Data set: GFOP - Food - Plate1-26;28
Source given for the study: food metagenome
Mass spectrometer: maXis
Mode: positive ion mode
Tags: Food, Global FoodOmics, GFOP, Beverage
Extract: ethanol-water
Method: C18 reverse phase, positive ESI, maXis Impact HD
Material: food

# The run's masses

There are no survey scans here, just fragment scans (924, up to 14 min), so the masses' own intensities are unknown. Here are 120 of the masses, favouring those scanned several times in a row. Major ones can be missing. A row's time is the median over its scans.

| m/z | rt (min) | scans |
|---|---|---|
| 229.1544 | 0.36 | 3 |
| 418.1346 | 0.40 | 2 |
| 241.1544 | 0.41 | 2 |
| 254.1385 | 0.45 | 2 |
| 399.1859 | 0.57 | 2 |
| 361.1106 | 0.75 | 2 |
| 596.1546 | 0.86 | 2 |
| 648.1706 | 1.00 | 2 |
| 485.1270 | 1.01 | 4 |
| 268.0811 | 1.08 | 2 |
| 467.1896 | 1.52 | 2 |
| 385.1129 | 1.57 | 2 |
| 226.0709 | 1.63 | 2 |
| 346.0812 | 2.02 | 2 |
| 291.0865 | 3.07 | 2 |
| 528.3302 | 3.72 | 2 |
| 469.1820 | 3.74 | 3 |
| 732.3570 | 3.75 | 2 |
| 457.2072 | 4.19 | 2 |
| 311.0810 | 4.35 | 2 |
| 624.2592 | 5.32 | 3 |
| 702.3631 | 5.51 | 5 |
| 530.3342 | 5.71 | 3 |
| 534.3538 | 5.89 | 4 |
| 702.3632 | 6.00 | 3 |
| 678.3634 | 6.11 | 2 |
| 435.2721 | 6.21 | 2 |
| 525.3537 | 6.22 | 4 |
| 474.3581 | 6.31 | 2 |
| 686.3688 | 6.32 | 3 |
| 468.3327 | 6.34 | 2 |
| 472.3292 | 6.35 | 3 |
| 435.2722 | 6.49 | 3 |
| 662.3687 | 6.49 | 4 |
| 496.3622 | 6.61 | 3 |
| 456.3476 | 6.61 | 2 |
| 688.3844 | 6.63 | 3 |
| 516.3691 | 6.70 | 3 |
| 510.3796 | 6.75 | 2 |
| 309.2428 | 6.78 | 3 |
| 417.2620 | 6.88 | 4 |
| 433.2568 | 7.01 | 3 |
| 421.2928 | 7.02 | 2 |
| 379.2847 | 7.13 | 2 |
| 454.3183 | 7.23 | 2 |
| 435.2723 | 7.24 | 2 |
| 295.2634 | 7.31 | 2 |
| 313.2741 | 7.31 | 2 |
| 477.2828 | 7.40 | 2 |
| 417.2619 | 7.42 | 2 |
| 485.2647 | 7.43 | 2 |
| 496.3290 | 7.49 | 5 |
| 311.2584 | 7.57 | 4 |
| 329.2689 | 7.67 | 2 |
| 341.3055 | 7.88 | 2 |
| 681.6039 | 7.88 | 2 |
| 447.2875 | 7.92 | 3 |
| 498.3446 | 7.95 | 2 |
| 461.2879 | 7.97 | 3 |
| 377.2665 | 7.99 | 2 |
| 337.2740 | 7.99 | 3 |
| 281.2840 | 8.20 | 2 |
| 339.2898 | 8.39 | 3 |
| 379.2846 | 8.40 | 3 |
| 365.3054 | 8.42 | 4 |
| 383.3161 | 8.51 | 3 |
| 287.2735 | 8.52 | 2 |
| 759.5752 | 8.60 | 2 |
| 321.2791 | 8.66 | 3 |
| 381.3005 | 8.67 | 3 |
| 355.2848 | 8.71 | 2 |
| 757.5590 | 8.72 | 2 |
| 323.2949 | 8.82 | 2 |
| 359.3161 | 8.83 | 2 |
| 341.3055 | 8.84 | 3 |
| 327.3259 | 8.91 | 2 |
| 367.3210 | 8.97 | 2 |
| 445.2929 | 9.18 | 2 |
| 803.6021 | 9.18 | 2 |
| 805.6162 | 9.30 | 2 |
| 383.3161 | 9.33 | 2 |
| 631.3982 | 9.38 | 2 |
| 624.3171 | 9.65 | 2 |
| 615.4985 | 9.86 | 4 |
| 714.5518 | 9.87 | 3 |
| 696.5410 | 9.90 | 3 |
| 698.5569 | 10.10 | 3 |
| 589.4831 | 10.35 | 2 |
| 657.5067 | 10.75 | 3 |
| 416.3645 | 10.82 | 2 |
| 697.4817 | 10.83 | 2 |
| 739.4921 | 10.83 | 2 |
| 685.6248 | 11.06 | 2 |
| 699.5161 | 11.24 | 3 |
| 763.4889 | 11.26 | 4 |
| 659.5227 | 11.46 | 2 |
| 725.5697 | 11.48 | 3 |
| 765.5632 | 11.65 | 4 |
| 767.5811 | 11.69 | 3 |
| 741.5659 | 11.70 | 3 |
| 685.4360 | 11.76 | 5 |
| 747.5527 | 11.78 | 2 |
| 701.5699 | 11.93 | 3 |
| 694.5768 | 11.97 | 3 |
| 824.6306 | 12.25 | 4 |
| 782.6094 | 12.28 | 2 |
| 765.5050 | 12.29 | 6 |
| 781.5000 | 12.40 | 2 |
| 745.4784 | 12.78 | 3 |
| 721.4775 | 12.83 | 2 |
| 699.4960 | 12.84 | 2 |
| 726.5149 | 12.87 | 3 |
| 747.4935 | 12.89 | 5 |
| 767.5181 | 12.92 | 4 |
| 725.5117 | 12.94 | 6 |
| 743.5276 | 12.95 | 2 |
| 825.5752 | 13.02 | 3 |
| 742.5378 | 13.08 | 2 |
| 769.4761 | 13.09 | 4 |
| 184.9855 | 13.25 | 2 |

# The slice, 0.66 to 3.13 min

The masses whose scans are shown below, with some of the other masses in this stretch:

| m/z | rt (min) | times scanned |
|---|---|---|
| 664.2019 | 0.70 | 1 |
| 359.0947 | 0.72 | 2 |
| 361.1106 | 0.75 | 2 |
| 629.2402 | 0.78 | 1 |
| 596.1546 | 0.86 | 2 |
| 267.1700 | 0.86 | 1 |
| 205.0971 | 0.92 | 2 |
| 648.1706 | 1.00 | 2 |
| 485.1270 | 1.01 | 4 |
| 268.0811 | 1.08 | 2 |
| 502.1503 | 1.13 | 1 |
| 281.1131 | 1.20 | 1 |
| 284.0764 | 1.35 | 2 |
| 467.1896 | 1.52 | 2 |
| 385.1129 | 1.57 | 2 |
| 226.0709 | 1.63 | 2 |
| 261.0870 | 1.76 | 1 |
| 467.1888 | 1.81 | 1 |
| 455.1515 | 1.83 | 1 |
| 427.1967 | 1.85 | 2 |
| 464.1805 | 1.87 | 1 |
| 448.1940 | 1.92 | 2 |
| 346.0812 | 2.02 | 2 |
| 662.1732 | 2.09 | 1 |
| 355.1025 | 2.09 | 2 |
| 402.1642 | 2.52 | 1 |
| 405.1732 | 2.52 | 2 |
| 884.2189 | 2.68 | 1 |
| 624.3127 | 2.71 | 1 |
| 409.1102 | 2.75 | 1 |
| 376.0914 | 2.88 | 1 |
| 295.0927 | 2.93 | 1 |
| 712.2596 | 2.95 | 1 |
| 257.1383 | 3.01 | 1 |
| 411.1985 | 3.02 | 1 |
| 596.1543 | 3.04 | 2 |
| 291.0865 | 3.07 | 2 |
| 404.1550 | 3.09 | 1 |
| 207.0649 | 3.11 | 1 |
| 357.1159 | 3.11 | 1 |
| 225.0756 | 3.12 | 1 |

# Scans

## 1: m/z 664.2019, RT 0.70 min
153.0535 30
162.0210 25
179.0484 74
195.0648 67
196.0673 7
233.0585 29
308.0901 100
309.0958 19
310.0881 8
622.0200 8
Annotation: C26H38N3O15S+; most likely C26H37N3O15S as [M+H]+. No structure assigned. Class: Carboxylic acids and derivatives.
Annotated peaks:
- 153.0535: C6H7N3O2+•
- 179.0484: C5H11N2O3S+
- 195.0648: C10H11O4+
- 308.0901: C15H16O7+•

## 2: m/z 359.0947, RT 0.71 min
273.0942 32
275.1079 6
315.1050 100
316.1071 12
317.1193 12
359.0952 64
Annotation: C13H20NaO10+; most likely C13H20O10 as [M+Na]+. No structure assigned.
Annotated peaks:
- 273.0942: C10H18NaO7+ (loss of C3H2O3)
- 315.1050: C12H20NaO8+ (loss of CO2)
- 359.0952: C13H20NaO10+ precursor

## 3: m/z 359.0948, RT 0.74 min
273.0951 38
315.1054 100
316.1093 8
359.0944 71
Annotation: C13H20NaO10+; most likely C13H20O10 as [M+Na]+. No structure assigned.
Annotated peaks:
- 273.0951: C10H18NaO7+ (loss of C3H2O3)
- 315.1054: C12H20NaO8+ (loss of CO2)
- 359.0944: C13H20NaO10+ precursor

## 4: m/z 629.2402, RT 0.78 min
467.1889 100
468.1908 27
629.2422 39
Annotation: C27H42NaO15+; most likely C27H42O15 as [M+Na]+. No structure assigned.
Annotated peaks:
- 467.1889: C21H32NaO10+ (loss of C6H10O5)
- 629.2422: C27H42NaO15+ precursor

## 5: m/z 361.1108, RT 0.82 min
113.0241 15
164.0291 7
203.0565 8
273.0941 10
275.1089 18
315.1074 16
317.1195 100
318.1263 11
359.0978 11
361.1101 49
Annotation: Composition C13H22NaO10+; not identified further. A better scan would help confirm this.

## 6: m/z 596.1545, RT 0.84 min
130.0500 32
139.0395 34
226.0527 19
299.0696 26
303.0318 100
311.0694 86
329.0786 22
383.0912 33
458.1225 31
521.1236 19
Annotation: C25H30N3O12S+; most likely C25H29N3O12S as [M+H]+. No structure assigned. Class: Carboxylic acids and derivatives.
Annotated peaks:
- 130.0500: C5H8NO3+
- 139.0395: C7H7O3+
- 329.0786: C16H13N2O6+
- 458.1225: C18H24N3O9S+ (loss of C7H6O3)
- 521.1236: C23H25N2O10S+ (loss of C2H5NO2)
Structure candidates for C25H29N3O12S [M+H]+, most likely first:
- NC(CCC(=O)NC(CSc1c(C2Oc3cc(O)cc(O)c3CC2O)ccc(O)c1O)C(=O)NCC(=O)O)C(=O)O (in silico) (0.09)
- NC(CCC(=O)NC(CSc1cc(C2Oc3cc(O)cc(O)c3CC2O)cc(O)c1O)C(=O)NCC(=O)O)C(=O)O (in silico) (0.06)
- other (0.85)

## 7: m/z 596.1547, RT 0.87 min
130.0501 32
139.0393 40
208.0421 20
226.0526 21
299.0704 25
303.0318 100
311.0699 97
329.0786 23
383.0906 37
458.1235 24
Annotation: C25H30N3O12S+; most likely C25H29N3O12S as [M+H]+. No structure assigned. Class: Carboxylic acids and derivatives.
Annotated peaks:
- 130.0501: C5H8NO3+
- 139.0393: C7H7O3+
- 208.0421: C10H10NO2S+
- 329.0786: C16H13N2O6+
- 458.1235: C18H24N3O9S+ (loss of C7H6O3)
Structure candidates for C25H29N3O12S [M+H]+, most likely first:
- NC(CCC(=O)NC(CSc1c(C2Oc3cc(O)cc(O)c3CC2O)ccc(O)c1O)C(=O)NCC(=O)O)C(=O)O (in silico) (0.09)
- NC(CCC(=O)NC(CSc1cc(C2Oc3cc(O)cc(O)c3CC2O)cc(O)c1O)C(=O)NCC(=O)O)C(=O)O (in silico) (0.06)
- other (0.85)

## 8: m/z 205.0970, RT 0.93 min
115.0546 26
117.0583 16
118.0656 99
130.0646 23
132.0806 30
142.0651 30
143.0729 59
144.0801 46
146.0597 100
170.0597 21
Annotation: Neutral formula C11H12N2O2 ([M+H]+); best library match Tryptophan, SMILES NC(Cc1c[nH]c2ccccc12)C(=O)O. Belongs to Organoheterocyclic compounds / Indoles and derivatives.
Annotated peaks:
- 115.0546: C9H7+ (loss of C2H6N2O2)
- 117.0583: C8H7N+•
- 118.0656: C8H8N+ from *c1c[nH]c2ccccc12
- 130.0646: C9H8N+ indolylmethyl (quinolinium)
- 132.0806: C9H10N+ from *Cc1c[nH]c2ccccc12
- 142.0651: C10H8N+ (loss of CH5NO2)
- 143.0729: C10H9N+•
- 144.0801: C10H10N+ (loss of CH3NO2)
- 146.0597: C9H8NO+ (loss of C2H5NO)
- 170.0597: C11H8NO+ (loss of H2O + NH3)

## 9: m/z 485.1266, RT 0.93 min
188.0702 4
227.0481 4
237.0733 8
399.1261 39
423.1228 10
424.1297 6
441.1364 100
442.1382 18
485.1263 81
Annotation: C19H26NaO13+; most likely C19H26O13 as [M+Na]+. No structure assigned.
Annotated peaks:
- 237.0733: C10H14NaO5+
- 399.1261: C16H24NaO10+ (loss of C3H2O3)
- 441.1364: C18H26NaO11+ (loss of CO2)
- 485.1263: C19H26NaO13+ precursor

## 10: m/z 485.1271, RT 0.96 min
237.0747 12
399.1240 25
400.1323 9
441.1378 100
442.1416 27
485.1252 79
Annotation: C19H26NaO13+; most likely C19H26O13 as [M+Na]+. No structure assigned.
Annotated peaks:
- 237.0747: C10H14NaO5+
- 441.1378: C18H26NaO11+ (loss of CO2)
- 485.1252: C19H26NaO13+ precursor

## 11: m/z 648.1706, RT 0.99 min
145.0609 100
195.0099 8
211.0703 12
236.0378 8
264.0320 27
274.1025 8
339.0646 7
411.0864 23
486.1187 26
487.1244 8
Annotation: C25H34N3O15S+; most likely C25H33N3O15S as [M+H]+. No structure assigned. Class: Carboxylic acids and derivatives.
Annotated peaks:
- 145.0609: C5H9N2O3+
- 236.0378: C11H10NO3S+
- 411.0864: C17H19N2O8S+
- 486.1187: C19H24N3O10S+ (loss of C6H10O5)

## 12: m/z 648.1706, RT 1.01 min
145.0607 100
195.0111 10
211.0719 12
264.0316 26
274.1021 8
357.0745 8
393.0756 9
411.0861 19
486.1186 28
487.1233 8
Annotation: C25H34N3O15S+; most likely C25H33N3O15S as [M+H]+. No structure assigned. Class: Carboxylic acids and derivatives.
Annotated peaks:
- 145.0607: C5H9N2O3+
- 195.0111: C9H7O3S+
- 211.0719: C9H11N2O4+
- 264.0316: C3H10N3O11+
- 274.1021: C14H16N3OS+
- 357.0745: C14H17N2O7S+
- 393.0756: C17H17N2O7S+
- 411.0861: C17H19N2O8S+
- 486.1186: C19H24N3O10S+ (loss of C6H10O5)

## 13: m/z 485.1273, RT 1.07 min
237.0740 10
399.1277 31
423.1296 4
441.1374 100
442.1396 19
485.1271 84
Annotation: C19H26NaO13+; most likely C19H26O13 as [M+Na]+. No structure assigned.
Annotated peaks:
- 237.0740: C10H14NaO5+
- 399.1277: C16H24NaO10+ (loss of C3H2O3)
- 441.1374: C18H26NaO11+ (loss of CO2)
- 485.1271: C19H26NaO13+ precursor

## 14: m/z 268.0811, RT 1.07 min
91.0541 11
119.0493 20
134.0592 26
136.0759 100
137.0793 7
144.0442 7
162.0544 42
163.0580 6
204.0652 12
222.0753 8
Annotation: C12H14NO6+; most likely C12H13NO6 as [M+H]+. No structure assigned. Class: Carboxylic acids and derivatives.
Annotated peaks:
- 91.0541: C7H7+ (loss of C5H7NO6)
- 119.0493: C8H7O+ (loss of C4H7NO5)
- 136.0759: C8H10NO+ (loss of C4H4O5)
- 144.0442: C9H6NO+ (loss of C3H8O5)
- 162.0544: C9H8NO2+ (loss of C3H6O4)
- 204.0652: C11H10NO3+ (loss of CH2O2 + H2O)
Structure candidates for C12H13NO6 [M+H]+, most likely first:
- O=C(O)CC(=O)NC(Cc1ccc(O)cc1)C(=O)O (in silico) (0.16)
- other (0.84)

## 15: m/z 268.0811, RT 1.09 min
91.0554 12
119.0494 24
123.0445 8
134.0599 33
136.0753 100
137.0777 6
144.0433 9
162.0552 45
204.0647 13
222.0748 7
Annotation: C12H14NO6+; most likely C12H13NO6 as [M+H]+. No structure assigned. Class: Carboxylic acids and derivatives.
Annotated peaks:
- 91.0554: C7H7+ (loss of C5H7NO6)
- 119.0494: C8H7O+ (loss of C4H7NO5)
- 123.0445: C7H7O2+ (loss of C5H7NO4)
- 134.0599: C8H8NO+ (loss of C4H6O5)
- 136.0753: C8H10NO+ (loss of C4H4O5)
- 162.0552: C9H8NO2+ (loss of C3H6O4)
Structure candidates for C12H13NO6 [M+H]+, most likely first:
- O=C(O)CC(=O)NC(Cc1ccc(O)cc1)C(=O)O (in silico) (0.16)
- other (0.84)

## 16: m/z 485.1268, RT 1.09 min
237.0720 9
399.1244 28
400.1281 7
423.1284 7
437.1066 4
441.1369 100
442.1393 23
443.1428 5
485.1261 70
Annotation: C19H26NaO13+; most likely C19H26O13 as [M+Na]+. No structure assigned.
Annotated peaks:
- 423.1284: C18H24NaO10+ (loss of CH2O3)
- 437.1066: C18H22NaO11+ (loss of CH4O2)
- 441.1369: C18H26NaO11+ (loss of CO2)
- 485.1261: C19H26NaO13+ precursor

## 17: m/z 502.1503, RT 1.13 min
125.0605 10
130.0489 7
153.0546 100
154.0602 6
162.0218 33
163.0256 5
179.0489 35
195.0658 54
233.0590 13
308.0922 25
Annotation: C20H28N3O10S+; most likely C20H27N3O10S as [M+H]+. No structure assigned. Class: Carboxylic acids and derivatives.
Annotated peaks:
- 125.0605: C7H9O2+
- 153.0546: C8H9O3+
- 162.0218: C5H8NO3S+
- 195.0658: C10H11O4+
- 233.0590: C8H13N2O4S+

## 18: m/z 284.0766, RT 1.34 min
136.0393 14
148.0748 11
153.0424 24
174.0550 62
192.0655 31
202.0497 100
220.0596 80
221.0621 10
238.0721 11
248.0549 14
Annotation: C12H14NO7+; most likely C12H13NO7 as [M+H]+. No structure assigned. Class: Carboxylic acids and derivatives.
Annotated peaks:
- 136.0393: C7H6NO2+ (loss of C5H8O5)
- 153.0424: C7H7NO3+•
- 174.0550: C10H8NO2+ (loss of C2H6O5)
- 192.0655: C10H10NO3+ (loss of C2H4O4)
- 202.0497: C11H8NO3+
- 238.0721: C11H12NO5+ (loss of CH2O2)
- 248.0549: C12H10NO5+ (loss of 2 H2O)
Structure candidates for C12H13NO7 [M+H]+, most likely first:
- O=C(O)CCC(Nc1cc(C(=O)O)ccc1O)C(=O)O (0.21)
- O=C(O)CCC(Nc1c(O)cccc1C(=O)O)C(=O)O (0.04)
- other (0.75)

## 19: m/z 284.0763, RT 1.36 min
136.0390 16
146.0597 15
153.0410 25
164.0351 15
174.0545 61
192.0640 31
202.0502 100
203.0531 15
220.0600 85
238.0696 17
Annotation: C12H14NO7+; most likely C12H13NO7 as [M+H]+. No structure assigned. Class: Carboxylic acids and derivatives.
Annotated peaks:
- 136.0390: C7H6NO2+ (loss of C5H8O5)
- 146.0597: C9H8NO+ (loss of C3H6O6)
- 164.0351: C8H6NO3+ (loss of C4H8O4)
- 174.0545: C10H8NO2+ (loss of C2H6O5)
- 202.0502: C11H8NO3+
- 220.0600: C11H10NO4+ (loss of CH2O2 + H2O)
Structure candidates for C12H13NO7 [M+H]+, most likely first:
- O=C(O)CCC(Nc1cc(C(=O)O)ccc1O)C(=O)O (0.21)
- O=C(O)CCC(Nc1c(O)cccc1C(=O)O)C(=O)O (0.04)
- other (0.75)

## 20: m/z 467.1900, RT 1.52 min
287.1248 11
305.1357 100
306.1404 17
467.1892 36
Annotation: C21H32NaO10+; most likely C21H32O10 as [M+Na]+. No structure assigned.
Annotated peaks:
- 287.1248: C15H20NaO4+ (loss of C6H12O6)
- 305.1357: C15H22NaO5+ (loss of C6H10O5)
- 467.1892: C21H32NaO10+ precursor

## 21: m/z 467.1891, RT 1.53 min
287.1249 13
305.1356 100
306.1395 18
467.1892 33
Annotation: C21H32NaO10+; most likely C21H32O10 as [M+Na]+. No structure assigned.
Annotated peaks:
- 287.1249: C15H20NaO4+ (loss of C6H12O6)
- 305.1356: C15H22NaO5+ (loss of C6H10O5)
- 467.1892: C21H32NaO10+ precursor

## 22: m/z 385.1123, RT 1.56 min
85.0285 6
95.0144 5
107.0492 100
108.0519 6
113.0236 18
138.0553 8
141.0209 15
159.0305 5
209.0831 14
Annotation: Fragments with one fitting formula: 138.0553 C7H8NO2+, 113.0236 C5H5O3+, 107.0492 C7H7O+, 85.0285 C4H5O2+. No confident formula. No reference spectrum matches.

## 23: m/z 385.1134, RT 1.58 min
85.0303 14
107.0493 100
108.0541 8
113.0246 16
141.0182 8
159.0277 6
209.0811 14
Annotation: Composition C17H21O10+; not identified further. Class: Organooxygen compounds.
Annotated peaks:
- 107.0493: C7H7O+
- 141.0182: C6H5O4+
- 209.0811: C11H13O4+ (loss of C6H8O6)

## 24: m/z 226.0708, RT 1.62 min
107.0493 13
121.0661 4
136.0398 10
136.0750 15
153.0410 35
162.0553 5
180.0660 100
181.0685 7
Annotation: Tentatively CC(Nc1cc(C(=O)O)ccc1O)C(=O)O or a related isomer (C10H11NO5, [M+H]+). Class: Carboxylic acids and derivatives.
Annotated peaks:
- 107.0493: C7H7O+ (loss of C3H5NO4)
- 121.0661: C8H9O+ (loss of C2H3NO4)
- 136.0398: C7H6NO2+ (loss of C3H6O3)
- 162.0553: C9H8NO2+ (loss of CH2O2 + H2O)
- 180.0660: C9H10NO3+ (loss of CH2O2)
Structure candidates for C10H11NO5 [M+H]+, most likely first:
- CC(Nc1cc(C(=O)O)ccc1O)C(=O)O (0.14)
- other (0.86)

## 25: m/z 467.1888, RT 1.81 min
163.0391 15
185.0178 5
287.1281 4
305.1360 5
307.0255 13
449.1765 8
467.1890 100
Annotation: Composition C21H32NaO10+; not identified further. A better scan would help confirm this.

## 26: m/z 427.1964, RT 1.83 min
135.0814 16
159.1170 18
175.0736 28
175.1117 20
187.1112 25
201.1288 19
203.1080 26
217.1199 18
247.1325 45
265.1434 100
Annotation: C21H31O9+; most likely C21H30O9 as [M+H]+. No structure assigned.
Annotated peaks:
- 135.0814: C9H11O+
- 159.1170: C12H15+
- 175.1117: C12H15O+
- 187.1112: C13H15O+
- 201.1288: C14H17O+
- 203.1080: C13H15O2+
- 247.1325: C15H19O3+ (loss of C6H12O6)
- 265.1434: C15H21O4+ (loss of C6H10O5)

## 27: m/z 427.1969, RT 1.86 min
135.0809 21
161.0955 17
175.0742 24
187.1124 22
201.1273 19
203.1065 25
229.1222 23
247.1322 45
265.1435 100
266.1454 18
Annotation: C21H31O9+; most likely C21H30O9 as [M+H]+. No structure assigned.
Annotated peaks:
- 135.0809: C9H11O+
- 161.0955: C11H13O+
- 187.1124: C13H15O+
- 201.1273: C14H17O+
- 203.1065: C13H15O2+
- 229.1222: C15H17O2+ (loss of C6H14O7)
- 265.1435: C15H21O4+ (loss of C6H10O5)

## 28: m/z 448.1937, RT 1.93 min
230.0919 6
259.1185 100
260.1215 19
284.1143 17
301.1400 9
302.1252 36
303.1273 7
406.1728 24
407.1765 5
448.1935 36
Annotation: [M+H]+ of C19H25N7O6; best candidate, uncertain: NC1=NC2NCC(CNc3ccc(C(=O)NC(CCC(=O)O)C(=O)O)cc3)NC2C(=O)N1. Class: Carboxylic acids and derivatives.
Annotated peaks:
- 301.1400: C13H21N2O6+ (loss of C6H5N5)
- 302.1252: C14H16N5O3+ (loss of C5H10N2O3)
- 406.1728: C18H24N5O6+ (loss of CH2N2)
- 448.1935: C19H26N7O6+ precursor
Structure candidates for C19H25N7O6 [M+H]+, most likely first:
- NC1=NC2NCC(CNc3ccc(C(=O)NC(CCC(=O)O)C(=O)O)cc3)NC2C(=O)N1 (0.58)
- other (0.42)

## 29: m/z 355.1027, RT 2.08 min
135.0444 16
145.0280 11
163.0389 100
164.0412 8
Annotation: [M+H]+ of C16H18O9, probably Chlorogenic Acid, O=C(C=Cc1ccc(O)c(O)c1)OC1CC(O)(C(=O)O)CC(O)C1O. Class: Cinnamic acids and derivatives.
Annotated peaks:
- 135.0444: C8H7O2+ from *C=Cc1ccc(O)c(O)c1
- 145.0280: C9H5O2+
- 163.0389: C9H7O3+ caffeoyl acylium
Structure candidates for C16H18O9 [M+H]+, most likely first:
- Chlorogenic Acid, O=C(C=Cc1ccc(O)c(O)c1)OC1CC(O)(C(=O)O)CC(O)C1O (0.73)
- Cryptochlorogenic acid, O=C(C=Cc1ccc(O)c(O)c1)OC1C(O)CC(O)(C(=O)O)CC1O (0.04)
- other (0.23)

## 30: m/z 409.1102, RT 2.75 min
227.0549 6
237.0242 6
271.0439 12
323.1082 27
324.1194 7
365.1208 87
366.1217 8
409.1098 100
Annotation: C17H22NaO10+; most likely C17H22O10 as [M+Na]+. No structure assigned.
Annotated peaks:
- 227.0549: C10H11O6+ (loss of C7H11NaO4)
- 237.0242: C7H9O9+ (loss of C10H13NaO)
- 271.0439: C9H12NaO8+ (loss of C8H10O2)
- 365.1208: C16H22NaO8+ (loss of CO2)
- 409.1098: C17H22NaO10+ precursor
Structure candidates for C17H22O10 [M+Na]+, most likely first:
- COc1cc(C)ccc1OC1OC(COC(=O)CC(=O)O)C(O)C(O)C1O (in silico) (0.08)
- O=C(O)CC(=O)OCC1OC(OCCc2ccc(O)cc2)C(O)C(O)C1O (0.04)
- other (0.88)

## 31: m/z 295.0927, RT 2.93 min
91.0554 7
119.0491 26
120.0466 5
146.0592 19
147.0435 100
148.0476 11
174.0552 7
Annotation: C13H15N2O6+; most likely C13H14N2O6 as [M+H]+. No structure assigned. A better scan would help confirm this.
Annotated peaks:
- 91.0554: C7H7+
- 119.0491: C8H7O+ (loss of C5H8N2O5)
- 147.0435: C9H7O2+ (loss of C4H8N2O4)
- 174.0552: C10H8NO2+ (loss of C3H7NO4)
Structure candidates for C13H14N2O6 [M+H]+, most likely first:
- Nc1ccccc1C(=O)CC(NC(=O)CC(=O)O)C(=O)O (in silico) (0.15)
- other (0.85)

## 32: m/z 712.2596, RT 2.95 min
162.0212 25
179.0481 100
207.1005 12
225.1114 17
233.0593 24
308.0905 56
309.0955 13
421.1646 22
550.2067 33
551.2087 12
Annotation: Mass differences fit C6H10O5 to 550.2067. No confident formula. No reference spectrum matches.

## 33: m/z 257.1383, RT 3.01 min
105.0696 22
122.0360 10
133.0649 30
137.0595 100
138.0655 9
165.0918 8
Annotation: C13H21O5+; most likely C13H20O5 as [M+H]+. No structure assigned.
Annotated peaks:
- 105.0696: C8H9+ (loss of C5H12O5)
- 133.0649: C9H9O+
- 137.0595: C8H9O2+ (loss of C5H12O3)
- 165.0918: C10H13O2+ (loss of C3H8O3)
Structure candidates for C13H20O5 [M+H]+, most likely first:
- 2-[4-(3-Hydroxypropyl)-2-methoxyphenoxy]-1,3-propanediol, COc1cc(CCCO)ccc1OC(CO)CO (0.50)
- other (0.50)

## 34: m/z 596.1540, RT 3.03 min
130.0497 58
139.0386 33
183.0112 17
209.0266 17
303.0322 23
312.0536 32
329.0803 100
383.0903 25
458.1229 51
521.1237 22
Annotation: C25H30N3O12S+; most likely C25H29N3O12S as [M+H]+. No structure assigned. Class: Carboxylic acids and derivatives.
Annotated peaks:
- 130.0497: C5H8NO3+
- 139.0386: C7H7O3+
- 183.0112: C8H7O3S+
- 209.0266: C10H9O3S+
- 329.0803: C13H17N2O6S+
- 383.0903: C16H19N2O7S+
- 458.1229: C18H24N3O9S+ (loss of C7H6O3)
- 521.1237: C23H25N2O10S+ (loss of C2H5NO2)
Structure candidates for C25H29N3O12S [M+H]+, most likely first:
- NC(CCC(=O)NC(CSc1cc(C2Oc3cc(O)cc(O)c3CC2O)cc(O)c1O)C(=O)NCC(=O)O)C(=O)O (in silico) (0.08)
- NC(CCC(=O)NC(CSc1c(C2Oc3cc(O)cc(O)c3CC2O)ccc(O)c1O)C(=O)NCC(=O)O)C(=O)O (in silico) (0.07)
- other (0.85)

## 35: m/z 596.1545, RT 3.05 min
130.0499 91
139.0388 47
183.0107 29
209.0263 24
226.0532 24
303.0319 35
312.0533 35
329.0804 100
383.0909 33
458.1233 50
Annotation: C25H30N3O12S+; most likely C25H29N3O12S as [M+H]+. No structure assigned. Class: Carboxylic acids and derivatives.
Annotated peaks:
- 130.0499: C5H8NO3+
- 139.0388: C7H7O3+
- 183.0107: C8H7O3S+
- 226.0532: C10H12NO3S+
- 329.0804: C13H17N2O6S+
- 458.1233: C18H24N3O9S+ (loss of C7H6O3)
Structure candidates for C25H29N3O12S [M+H]+, most likely first:
- NC(CCC(=O)NC(CSc1cc(C2Oc3cc(O)cc(O)c3CC2O)cc(O)c1O)C(=O)NCC(=O)O)C(=O)O (in silico) (0.08)
- NC(CCC(=O)NC(CSc1c(C2Oc3cc(O)cc(O)c3CC2O)ccc(O)c1O)C(=O)NCC(=O)O)C(=O)O (in silico) (0.07)
- other (0.85)

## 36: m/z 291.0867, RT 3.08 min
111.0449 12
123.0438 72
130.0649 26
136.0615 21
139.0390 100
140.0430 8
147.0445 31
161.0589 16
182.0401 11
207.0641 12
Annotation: [M+H]+ of C15H14O6; probably epicatechin, Oc1cc(O)c2c(c1)OC(c1ccc(O)c(O)c1)C(O)C2 or a near isomer. Class: Flavonoids.
Annotated peaks:
- 111.0449: C6H7O2+ (loss of C9H8O4)
- 123.0438: C7H7O2+ (loss of C8H8O4)
- 139.0390: C7H7O3+ (loss of C8H8O3)
- 147.0445: C9H7O2+ (loss of C6H8O4)
Structure candidates for C15H14O6 [M+H]+, most likely first:
- epicatechin, Oc1cc(O)c2c(c1)OC(c1ccc(O)c(O)c1)C(O)C2 (0.45)
- other (0.55)

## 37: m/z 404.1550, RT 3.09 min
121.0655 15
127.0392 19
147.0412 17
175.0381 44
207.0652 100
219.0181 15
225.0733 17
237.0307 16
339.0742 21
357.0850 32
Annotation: Tentatively Sinapoylhexoside, COc1cc(C=CC(=O)OC2OC(CO)C(O)C(O)C2O)cc(OC)c1O or a related isomer (C17H22O10, [M+NH4]+).

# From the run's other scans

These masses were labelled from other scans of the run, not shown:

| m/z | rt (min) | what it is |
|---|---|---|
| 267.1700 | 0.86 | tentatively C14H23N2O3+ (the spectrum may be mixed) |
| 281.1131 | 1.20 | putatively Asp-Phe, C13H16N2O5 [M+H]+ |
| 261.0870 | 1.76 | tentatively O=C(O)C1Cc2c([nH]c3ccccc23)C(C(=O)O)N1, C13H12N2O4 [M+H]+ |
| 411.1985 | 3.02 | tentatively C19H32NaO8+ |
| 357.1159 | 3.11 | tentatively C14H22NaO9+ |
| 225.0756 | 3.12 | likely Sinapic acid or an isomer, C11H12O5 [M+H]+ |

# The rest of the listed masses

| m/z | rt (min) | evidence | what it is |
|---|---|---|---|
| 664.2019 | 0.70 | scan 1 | probably C26H37N3O15S [M+H]+ |
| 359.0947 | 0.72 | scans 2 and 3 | probably C13H20O10 [M+Na]+ |
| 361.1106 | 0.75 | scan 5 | probably C13H22NaO10+ |
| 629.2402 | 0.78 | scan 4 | probably C27H42O15 [M+Na]+ |
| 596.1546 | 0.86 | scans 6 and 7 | probably C25H29N3O12S [M+H]+ |
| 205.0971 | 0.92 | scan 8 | putatively Tryptophan, C11H12N2O2 [M+H]+ |
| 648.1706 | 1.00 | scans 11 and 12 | probably C25H33N3O15S [M+H]+ |
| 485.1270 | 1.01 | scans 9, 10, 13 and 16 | probably C19H26O13 [M+Na]+ |
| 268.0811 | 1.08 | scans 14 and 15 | probably C12H13NO6 [M+H]+ |
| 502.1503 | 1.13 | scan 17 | probably C20H27N3O10S [M+H]+ |
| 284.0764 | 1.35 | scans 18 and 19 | probably C12H13NO7 [M+H]+ |
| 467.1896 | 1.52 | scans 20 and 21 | probably C21H32O10 [M+Na]+ |
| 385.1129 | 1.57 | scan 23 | C17H21O10+ |
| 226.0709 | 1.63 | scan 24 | tentatively CC(Nc1cc(C(=O)O)ccc1O)C(=O)O or an isomer, C10H11NO5 [M+H]+ |
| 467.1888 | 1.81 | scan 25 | probably C21H32NaO10+ |
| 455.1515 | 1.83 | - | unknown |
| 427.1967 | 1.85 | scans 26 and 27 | probably C21H30O9 [M+H]+ |
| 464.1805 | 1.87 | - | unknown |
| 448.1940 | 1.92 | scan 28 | tentatively NC1=NC2NCC(CNc3ccc(C(=O)NC(CCC(=O)O)C(=O)O)cc3)NC2C(=O)N1, C19H25N7O6 [M+H]+ |
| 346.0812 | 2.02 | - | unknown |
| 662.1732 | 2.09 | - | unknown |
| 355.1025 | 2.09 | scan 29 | likely Chlorogenic Acid, C16H18O9 [M+H]+ |
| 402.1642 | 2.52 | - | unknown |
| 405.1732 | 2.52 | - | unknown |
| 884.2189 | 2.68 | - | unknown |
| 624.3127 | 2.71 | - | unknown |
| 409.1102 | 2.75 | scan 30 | probably C17H22O10 [M+Na]+ |
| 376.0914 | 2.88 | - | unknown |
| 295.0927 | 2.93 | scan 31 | probably C13H14N2O6 [M+H]+ |
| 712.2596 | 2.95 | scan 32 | unknown |
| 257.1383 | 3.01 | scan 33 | probably C13H20O5 [M+H]+ |
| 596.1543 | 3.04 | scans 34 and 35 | probably C25H29N3O12S [M+H]+ |
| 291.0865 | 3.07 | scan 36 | likely epicatechin or an isomer, C15H14O6 [M+H]+ |
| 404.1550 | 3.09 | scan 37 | tentatively Sinapoylhexoside or an isomer, C17H22O10 [M+NH4]+ |
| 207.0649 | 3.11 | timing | probably [M+H-H2O]+ of the molecule that gives 225.0756 (likely Sinapic acid or an isomer) |

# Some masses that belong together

- At 3.12 min, 2 masses probably come from one molecule, likely Sinapic acid or an isomer (C11H12O5): 225.0756 [M+H]+ and 207.0649 [M+H-H2O]+.